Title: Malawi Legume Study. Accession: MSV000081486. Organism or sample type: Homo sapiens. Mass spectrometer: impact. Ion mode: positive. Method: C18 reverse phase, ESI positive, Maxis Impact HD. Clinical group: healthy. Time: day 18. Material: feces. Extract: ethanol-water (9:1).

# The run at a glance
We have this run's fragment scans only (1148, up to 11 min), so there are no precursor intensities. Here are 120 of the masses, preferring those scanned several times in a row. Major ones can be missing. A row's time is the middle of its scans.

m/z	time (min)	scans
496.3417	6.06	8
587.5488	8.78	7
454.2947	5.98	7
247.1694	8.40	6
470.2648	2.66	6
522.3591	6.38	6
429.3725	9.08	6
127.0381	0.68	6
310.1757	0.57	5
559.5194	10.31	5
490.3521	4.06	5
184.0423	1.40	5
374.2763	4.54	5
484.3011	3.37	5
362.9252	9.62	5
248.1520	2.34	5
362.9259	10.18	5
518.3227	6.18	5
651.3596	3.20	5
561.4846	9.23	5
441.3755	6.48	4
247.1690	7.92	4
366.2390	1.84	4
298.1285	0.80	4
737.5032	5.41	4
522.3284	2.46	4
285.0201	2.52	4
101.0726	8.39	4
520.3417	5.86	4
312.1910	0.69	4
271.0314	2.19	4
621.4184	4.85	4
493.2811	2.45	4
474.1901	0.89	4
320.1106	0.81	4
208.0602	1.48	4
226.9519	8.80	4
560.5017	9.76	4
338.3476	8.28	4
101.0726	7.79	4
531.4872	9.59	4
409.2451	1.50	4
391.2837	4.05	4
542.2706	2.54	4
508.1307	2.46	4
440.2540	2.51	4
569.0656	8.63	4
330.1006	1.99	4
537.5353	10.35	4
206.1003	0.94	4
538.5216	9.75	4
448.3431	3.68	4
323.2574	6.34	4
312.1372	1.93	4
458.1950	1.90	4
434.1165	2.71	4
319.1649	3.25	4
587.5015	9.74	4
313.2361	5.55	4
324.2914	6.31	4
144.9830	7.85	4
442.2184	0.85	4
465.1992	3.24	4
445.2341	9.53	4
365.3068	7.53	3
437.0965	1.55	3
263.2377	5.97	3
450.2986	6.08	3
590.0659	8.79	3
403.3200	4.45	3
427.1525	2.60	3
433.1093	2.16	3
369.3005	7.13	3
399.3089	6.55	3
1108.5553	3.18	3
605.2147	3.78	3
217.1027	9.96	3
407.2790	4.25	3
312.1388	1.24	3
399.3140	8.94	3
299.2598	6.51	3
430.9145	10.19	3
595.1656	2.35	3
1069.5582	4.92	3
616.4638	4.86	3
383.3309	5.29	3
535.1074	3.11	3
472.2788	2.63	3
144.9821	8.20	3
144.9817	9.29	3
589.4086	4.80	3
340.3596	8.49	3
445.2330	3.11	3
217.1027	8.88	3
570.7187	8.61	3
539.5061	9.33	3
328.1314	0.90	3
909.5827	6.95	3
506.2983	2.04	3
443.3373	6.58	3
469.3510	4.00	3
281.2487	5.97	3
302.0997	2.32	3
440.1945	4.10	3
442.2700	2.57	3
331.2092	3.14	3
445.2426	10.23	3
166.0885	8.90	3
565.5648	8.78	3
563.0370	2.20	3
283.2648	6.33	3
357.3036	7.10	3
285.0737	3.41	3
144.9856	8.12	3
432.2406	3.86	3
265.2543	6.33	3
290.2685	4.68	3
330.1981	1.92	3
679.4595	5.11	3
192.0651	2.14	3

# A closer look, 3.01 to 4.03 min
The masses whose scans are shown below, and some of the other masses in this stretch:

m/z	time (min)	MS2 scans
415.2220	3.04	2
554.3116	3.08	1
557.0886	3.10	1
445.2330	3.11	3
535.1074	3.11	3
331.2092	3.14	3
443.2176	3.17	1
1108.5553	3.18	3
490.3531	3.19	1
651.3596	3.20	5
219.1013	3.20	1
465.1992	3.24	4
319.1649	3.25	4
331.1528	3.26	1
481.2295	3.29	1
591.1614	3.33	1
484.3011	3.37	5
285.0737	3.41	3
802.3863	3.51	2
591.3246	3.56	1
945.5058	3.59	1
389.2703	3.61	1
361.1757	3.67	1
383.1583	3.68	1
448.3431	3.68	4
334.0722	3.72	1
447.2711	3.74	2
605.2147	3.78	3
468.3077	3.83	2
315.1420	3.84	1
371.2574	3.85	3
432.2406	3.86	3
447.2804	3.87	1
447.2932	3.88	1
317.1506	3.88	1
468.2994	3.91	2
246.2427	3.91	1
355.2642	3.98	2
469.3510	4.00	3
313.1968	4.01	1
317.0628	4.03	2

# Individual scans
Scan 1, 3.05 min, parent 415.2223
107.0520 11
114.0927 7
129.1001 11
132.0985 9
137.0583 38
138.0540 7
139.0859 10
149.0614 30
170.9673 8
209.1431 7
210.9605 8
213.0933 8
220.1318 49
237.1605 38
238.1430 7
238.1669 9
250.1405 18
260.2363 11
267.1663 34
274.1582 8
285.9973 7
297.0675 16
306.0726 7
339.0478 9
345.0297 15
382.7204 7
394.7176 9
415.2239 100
Fragments: 237.1605 C13H21N2O2+, 220.1318 C13H18NO2+, 139.0859 C7H11N2O+. Ion formula probably C23H31N2O5+.

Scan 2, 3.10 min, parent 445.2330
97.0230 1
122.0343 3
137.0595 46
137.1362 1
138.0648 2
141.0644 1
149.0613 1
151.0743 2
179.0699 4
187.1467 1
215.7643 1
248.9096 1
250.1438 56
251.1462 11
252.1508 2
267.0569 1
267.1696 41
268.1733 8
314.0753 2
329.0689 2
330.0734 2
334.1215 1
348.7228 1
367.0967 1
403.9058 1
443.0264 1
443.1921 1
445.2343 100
Peaks explained: 267.1696 C14H23N2O3+, 250.1438 C14H20NO3+, 179.0699 C10H11O3+, 137.0595 C8H9O2+. [M+H]+ of C24H32N2O6; best candidate, uncertain: JBIR-94, COc1cc(CCC(=O)NCCCCNC(=O)CCc2ccc(O)c(OC)c2)ccc1O. Class: Phenols.
Ranked candidates for C24H32N2O6 [M+H]+: JBIR-94, COc1cc(CCC(=O)NCCCCNC(=O)CCc2ccc(O)c(OC)c2)ccc1O 0.65 | other 0.35

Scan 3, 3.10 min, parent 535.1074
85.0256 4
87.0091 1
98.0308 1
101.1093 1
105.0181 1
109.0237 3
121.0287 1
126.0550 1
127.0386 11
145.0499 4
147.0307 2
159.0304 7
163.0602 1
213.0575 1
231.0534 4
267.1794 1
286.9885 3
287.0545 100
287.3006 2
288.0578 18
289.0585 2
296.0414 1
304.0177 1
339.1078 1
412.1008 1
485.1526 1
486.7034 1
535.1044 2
Fragments: 287.0545 C15H11O6+, 127.0386 C6H7O3+. [M+H]+ of C24H22O14; a weak lead is UNII-Y21Y84KXUM, O=C(O)CC(=O)OCC1OC(Oc2c(-c3ccc(O)cc3)oc3cc(O)cc(O)c3c2=O)C(O)C(O)C1O or something close to it. Class: Flavonoids.

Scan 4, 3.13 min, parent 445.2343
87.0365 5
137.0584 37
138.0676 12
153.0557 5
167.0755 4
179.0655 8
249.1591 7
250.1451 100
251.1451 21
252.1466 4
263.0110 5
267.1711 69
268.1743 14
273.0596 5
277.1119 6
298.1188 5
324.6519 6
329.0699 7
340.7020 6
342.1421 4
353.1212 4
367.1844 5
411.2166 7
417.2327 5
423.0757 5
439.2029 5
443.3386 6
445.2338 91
Fragment formulas: 267.1711 C14H23N2O3+, 251.1451 C18H19O+, 250.1451 C14H20NO3+. Ion formula probably C24H33N2O6+.
Ranked candidates for C24H32N2O6 [M+H]+: JBIR-94, COc1cc(CCC(=O)NCCCCNC(=O)CCc2ccc(O)c(OC)c2)ccc1O 0.39 | other 0.61

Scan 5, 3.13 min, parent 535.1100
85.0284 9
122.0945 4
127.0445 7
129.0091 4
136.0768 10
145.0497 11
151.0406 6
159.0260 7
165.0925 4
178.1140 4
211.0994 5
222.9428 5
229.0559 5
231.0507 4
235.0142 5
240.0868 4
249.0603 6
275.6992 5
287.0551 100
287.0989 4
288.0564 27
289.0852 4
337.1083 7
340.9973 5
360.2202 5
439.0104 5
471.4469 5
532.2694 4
Fragment formulas: 287.0551 C15H11O6+, 145.0497 C6H9O4+. Likely formula C24H22O14 ([M+H]+, ion C24H23O14+). Class: Flavonoids.
Ranked candidates: Luteolin 7-O-(6''-malonylglucoside), O=C(O)CC(=O)OCC1OC(Oc2cc(O)c3c(=O)cc(-c4ccc(O)c(O)c4)oc3c2)C(O)C(O)C1O as [M+H]+ 0.07 | O=C(O)CC(=O)OCC1OC(Oc2cc3c(O)cc(O)cc3[o+]c2-c2ccc(O)c(O)c2)C(O)C(O)C1O as [M]+ 0.04 | other 0.89

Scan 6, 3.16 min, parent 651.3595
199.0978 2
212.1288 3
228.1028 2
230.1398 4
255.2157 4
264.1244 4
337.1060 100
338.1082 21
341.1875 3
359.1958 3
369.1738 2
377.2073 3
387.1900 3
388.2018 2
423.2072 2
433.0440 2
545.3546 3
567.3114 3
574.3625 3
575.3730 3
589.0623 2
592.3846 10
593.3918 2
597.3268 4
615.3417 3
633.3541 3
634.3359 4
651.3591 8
Likely formula C32H50N4O10 ([M+H]+, ion C32H51N4O10+). This scan alone may not settle the call.
Ranked candidates for C32H50N4O10 [M+H]+: CC(C)CC(NC(=O)C(Cc1ccccc1)NCC(=O)C(O)C(O)C(O)CO)C(=O)NC(CC(C)C)C(=O)N1CCCC1C(=O)O (in silico) 0.14 | other 0.86

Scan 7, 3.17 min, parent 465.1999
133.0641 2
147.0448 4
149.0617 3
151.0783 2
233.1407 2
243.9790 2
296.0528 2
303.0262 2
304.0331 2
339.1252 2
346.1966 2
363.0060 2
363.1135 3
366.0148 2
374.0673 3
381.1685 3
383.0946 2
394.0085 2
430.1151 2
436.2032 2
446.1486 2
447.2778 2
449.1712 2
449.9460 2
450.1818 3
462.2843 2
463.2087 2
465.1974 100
Composition C24H30N2NaO6+; not identified further. Another ion of the same compound would help confirm this.

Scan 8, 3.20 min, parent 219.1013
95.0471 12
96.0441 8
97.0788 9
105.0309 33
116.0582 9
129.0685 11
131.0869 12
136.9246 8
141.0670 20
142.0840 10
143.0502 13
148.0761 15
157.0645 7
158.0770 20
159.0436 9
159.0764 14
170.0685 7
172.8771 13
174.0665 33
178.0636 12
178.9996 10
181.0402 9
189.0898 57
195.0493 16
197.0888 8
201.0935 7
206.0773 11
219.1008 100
Assigned product ions: 189.0898 C12H13O2+, 159.0436 C10H7O2+, 157.0645 C11H9O+, 143.0502 C10H7O+. Composition C13H15O3+; not identified further.

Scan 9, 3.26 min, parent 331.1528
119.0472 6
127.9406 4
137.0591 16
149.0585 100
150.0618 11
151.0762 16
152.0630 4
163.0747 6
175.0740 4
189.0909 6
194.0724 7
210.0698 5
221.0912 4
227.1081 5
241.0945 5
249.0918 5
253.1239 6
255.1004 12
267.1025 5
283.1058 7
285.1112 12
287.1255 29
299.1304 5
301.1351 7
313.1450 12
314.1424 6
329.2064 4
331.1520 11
Likely formula C19H22O5 ([M+H]+, ion C19H23O5+).

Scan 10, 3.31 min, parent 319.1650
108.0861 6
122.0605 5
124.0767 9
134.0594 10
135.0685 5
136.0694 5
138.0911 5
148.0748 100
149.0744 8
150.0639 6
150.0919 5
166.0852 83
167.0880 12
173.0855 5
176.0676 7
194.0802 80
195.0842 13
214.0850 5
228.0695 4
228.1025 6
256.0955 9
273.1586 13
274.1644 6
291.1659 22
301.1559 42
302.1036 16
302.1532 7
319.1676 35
Assigned product ions: 301.1559 C17H21N2O3+, 194.0802 C10H12NO3+, 166.0852 C9H12NO2+, 148.0748 C9H10NO+. Likely formula C17H22N2O4 ([M+H]+, ion C17H23N2O4+).

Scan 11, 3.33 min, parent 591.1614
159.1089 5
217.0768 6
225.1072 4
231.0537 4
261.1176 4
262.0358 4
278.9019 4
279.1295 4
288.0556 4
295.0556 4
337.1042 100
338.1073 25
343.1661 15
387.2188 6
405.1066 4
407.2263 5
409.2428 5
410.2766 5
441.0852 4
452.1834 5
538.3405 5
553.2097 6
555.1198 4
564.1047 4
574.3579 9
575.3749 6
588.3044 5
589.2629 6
Candidate ion formulas, none certain: C31H31N2O6S2+ 0.12.

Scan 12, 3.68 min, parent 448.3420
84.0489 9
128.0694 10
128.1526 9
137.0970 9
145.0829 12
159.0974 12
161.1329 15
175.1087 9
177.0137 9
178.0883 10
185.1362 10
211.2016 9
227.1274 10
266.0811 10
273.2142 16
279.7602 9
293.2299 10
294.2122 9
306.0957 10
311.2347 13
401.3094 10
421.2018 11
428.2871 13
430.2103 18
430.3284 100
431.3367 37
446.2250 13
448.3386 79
Ion formula probably C27H46NO4+. Class: Steroids and steroid derivatives.

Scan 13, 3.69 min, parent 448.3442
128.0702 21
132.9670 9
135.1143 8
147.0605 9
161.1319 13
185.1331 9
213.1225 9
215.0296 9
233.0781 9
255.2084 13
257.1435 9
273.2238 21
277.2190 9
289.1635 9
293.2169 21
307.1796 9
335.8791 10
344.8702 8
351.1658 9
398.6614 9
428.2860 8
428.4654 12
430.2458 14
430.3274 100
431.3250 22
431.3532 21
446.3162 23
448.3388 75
Ion formula probably C27H46NO4+. This scan alone may not settle the call.

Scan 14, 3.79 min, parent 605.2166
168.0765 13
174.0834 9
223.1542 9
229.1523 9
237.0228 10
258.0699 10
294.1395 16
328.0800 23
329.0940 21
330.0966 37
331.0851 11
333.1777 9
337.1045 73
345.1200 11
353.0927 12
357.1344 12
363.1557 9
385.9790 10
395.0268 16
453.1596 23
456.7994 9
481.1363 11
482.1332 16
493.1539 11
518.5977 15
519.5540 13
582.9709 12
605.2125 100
Not annotated.

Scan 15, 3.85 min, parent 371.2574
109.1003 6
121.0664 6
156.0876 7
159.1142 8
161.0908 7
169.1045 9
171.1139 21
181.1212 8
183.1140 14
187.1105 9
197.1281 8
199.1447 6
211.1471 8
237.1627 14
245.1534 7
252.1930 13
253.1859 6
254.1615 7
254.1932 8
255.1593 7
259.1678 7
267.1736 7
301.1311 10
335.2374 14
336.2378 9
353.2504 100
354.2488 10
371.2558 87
Composition C24H35O3+; not identified further.

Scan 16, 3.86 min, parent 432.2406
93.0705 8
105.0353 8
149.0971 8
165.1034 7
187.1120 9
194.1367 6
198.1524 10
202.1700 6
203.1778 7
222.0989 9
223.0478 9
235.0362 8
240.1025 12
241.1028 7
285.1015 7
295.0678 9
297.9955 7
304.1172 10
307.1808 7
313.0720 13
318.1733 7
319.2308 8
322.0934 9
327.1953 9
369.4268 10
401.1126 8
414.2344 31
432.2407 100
Fragments with one fitting formula: 149.0971 C10H13O+, 93.0705 C7H9+.

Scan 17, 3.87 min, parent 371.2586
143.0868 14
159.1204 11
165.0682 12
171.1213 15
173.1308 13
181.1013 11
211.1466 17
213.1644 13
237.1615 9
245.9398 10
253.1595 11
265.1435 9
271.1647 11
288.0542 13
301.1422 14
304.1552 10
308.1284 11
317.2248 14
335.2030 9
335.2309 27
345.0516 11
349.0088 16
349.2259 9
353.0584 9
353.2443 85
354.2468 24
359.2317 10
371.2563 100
Peaks explained: 317.2248 C24H29+, 213.1644 C16H21+, 211.1466 C16H19+, 143.0868 C11H11+. Ion formula probably C24H35O3+.

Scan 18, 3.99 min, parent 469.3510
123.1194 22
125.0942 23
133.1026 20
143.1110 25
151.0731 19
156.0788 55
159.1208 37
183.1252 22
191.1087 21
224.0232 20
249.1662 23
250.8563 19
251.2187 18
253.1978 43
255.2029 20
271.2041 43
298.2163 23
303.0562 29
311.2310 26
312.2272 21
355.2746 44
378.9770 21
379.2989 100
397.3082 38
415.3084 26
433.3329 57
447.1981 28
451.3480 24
Peaks explained: 433.3329 C27H45O4+, 379.2989 C27H39O+. Ion formula probably C27H49O6+.

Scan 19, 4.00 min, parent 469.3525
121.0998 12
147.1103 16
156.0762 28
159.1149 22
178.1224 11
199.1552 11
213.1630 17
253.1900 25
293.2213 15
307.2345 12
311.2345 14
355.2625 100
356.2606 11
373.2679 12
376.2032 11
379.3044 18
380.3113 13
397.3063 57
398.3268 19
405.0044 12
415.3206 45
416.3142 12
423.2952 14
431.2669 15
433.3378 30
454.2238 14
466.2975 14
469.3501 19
Peaks explained: 415.3206 C27H43O3+, 379.3044 C20H43O6+, 355.2625 C24H35O2+, 213.1630 C16H21+. Composition C27H49O6+; not identified further.

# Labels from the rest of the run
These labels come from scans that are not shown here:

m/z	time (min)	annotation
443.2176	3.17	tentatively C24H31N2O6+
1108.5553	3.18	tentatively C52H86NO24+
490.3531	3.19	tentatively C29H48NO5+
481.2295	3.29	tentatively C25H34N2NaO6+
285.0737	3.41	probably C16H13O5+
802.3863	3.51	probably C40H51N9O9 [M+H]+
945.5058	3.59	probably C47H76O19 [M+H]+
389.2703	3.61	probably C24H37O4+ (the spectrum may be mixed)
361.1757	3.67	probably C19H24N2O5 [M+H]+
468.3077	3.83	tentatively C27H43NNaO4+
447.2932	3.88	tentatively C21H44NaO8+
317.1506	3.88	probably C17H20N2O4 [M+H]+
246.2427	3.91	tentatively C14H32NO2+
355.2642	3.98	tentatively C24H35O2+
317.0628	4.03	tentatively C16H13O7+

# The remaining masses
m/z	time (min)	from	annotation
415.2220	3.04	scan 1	tentatively C23H31N2O5+
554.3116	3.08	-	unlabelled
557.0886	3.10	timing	probably [M+Na]+ of the molecule that gives 535.1074 (tentatively UNII-Y21Y84KXUM or an isomer)
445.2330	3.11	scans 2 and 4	tentatively JBIR-94, C24H32N2O6 [M+H]+
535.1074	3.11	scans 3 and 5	tentatively UNII-Y21Y84KXUM or an isomer, C24H22O14 [M+H]+
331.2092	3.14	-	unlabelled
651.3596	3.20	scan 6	probably C32H50N4O10 [M+H]+
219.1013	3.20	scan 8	probably C13H15O3+
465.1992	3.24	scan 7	probably C24H30N2NaO6+
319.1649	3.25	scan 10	probably C17H22N2O4 [M+H]+
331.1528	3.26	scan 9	probably C19H22O5 [M+H]+
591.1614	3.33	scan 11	unlabelled
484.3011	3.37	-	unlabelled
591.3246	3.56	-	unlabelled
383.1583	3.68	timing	probably [M+Na]+ of the molecule that gives 361.1757 (C19H24N2O5)
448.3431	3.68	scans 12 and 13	tentatively C27H46NO4+
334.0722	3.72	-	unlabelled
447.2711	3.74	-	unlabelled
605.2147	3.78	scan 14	unlabelled
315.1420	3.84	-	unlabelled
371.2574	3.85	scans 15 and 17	C24H35O3+
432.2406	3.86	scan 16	unlabelled
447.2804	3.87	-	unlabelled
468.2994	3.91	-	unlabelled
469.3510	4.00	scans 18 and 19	tentatively C27H49O6+
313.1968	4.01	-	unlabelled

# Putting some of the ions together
- At 3.11 min, 2 masses probably come from one molecule, tentatively UNII-Y21Y84KXUM or an isomer (C24H22O14): 535.1074 [M+H]+ and 557.0886 [M+Na]+.
- At 3.67 min, 2 masses probably come from one molecule, C19H24N2O5: 361.1757 [M+H]+ and 383.1583 [M+Na]+.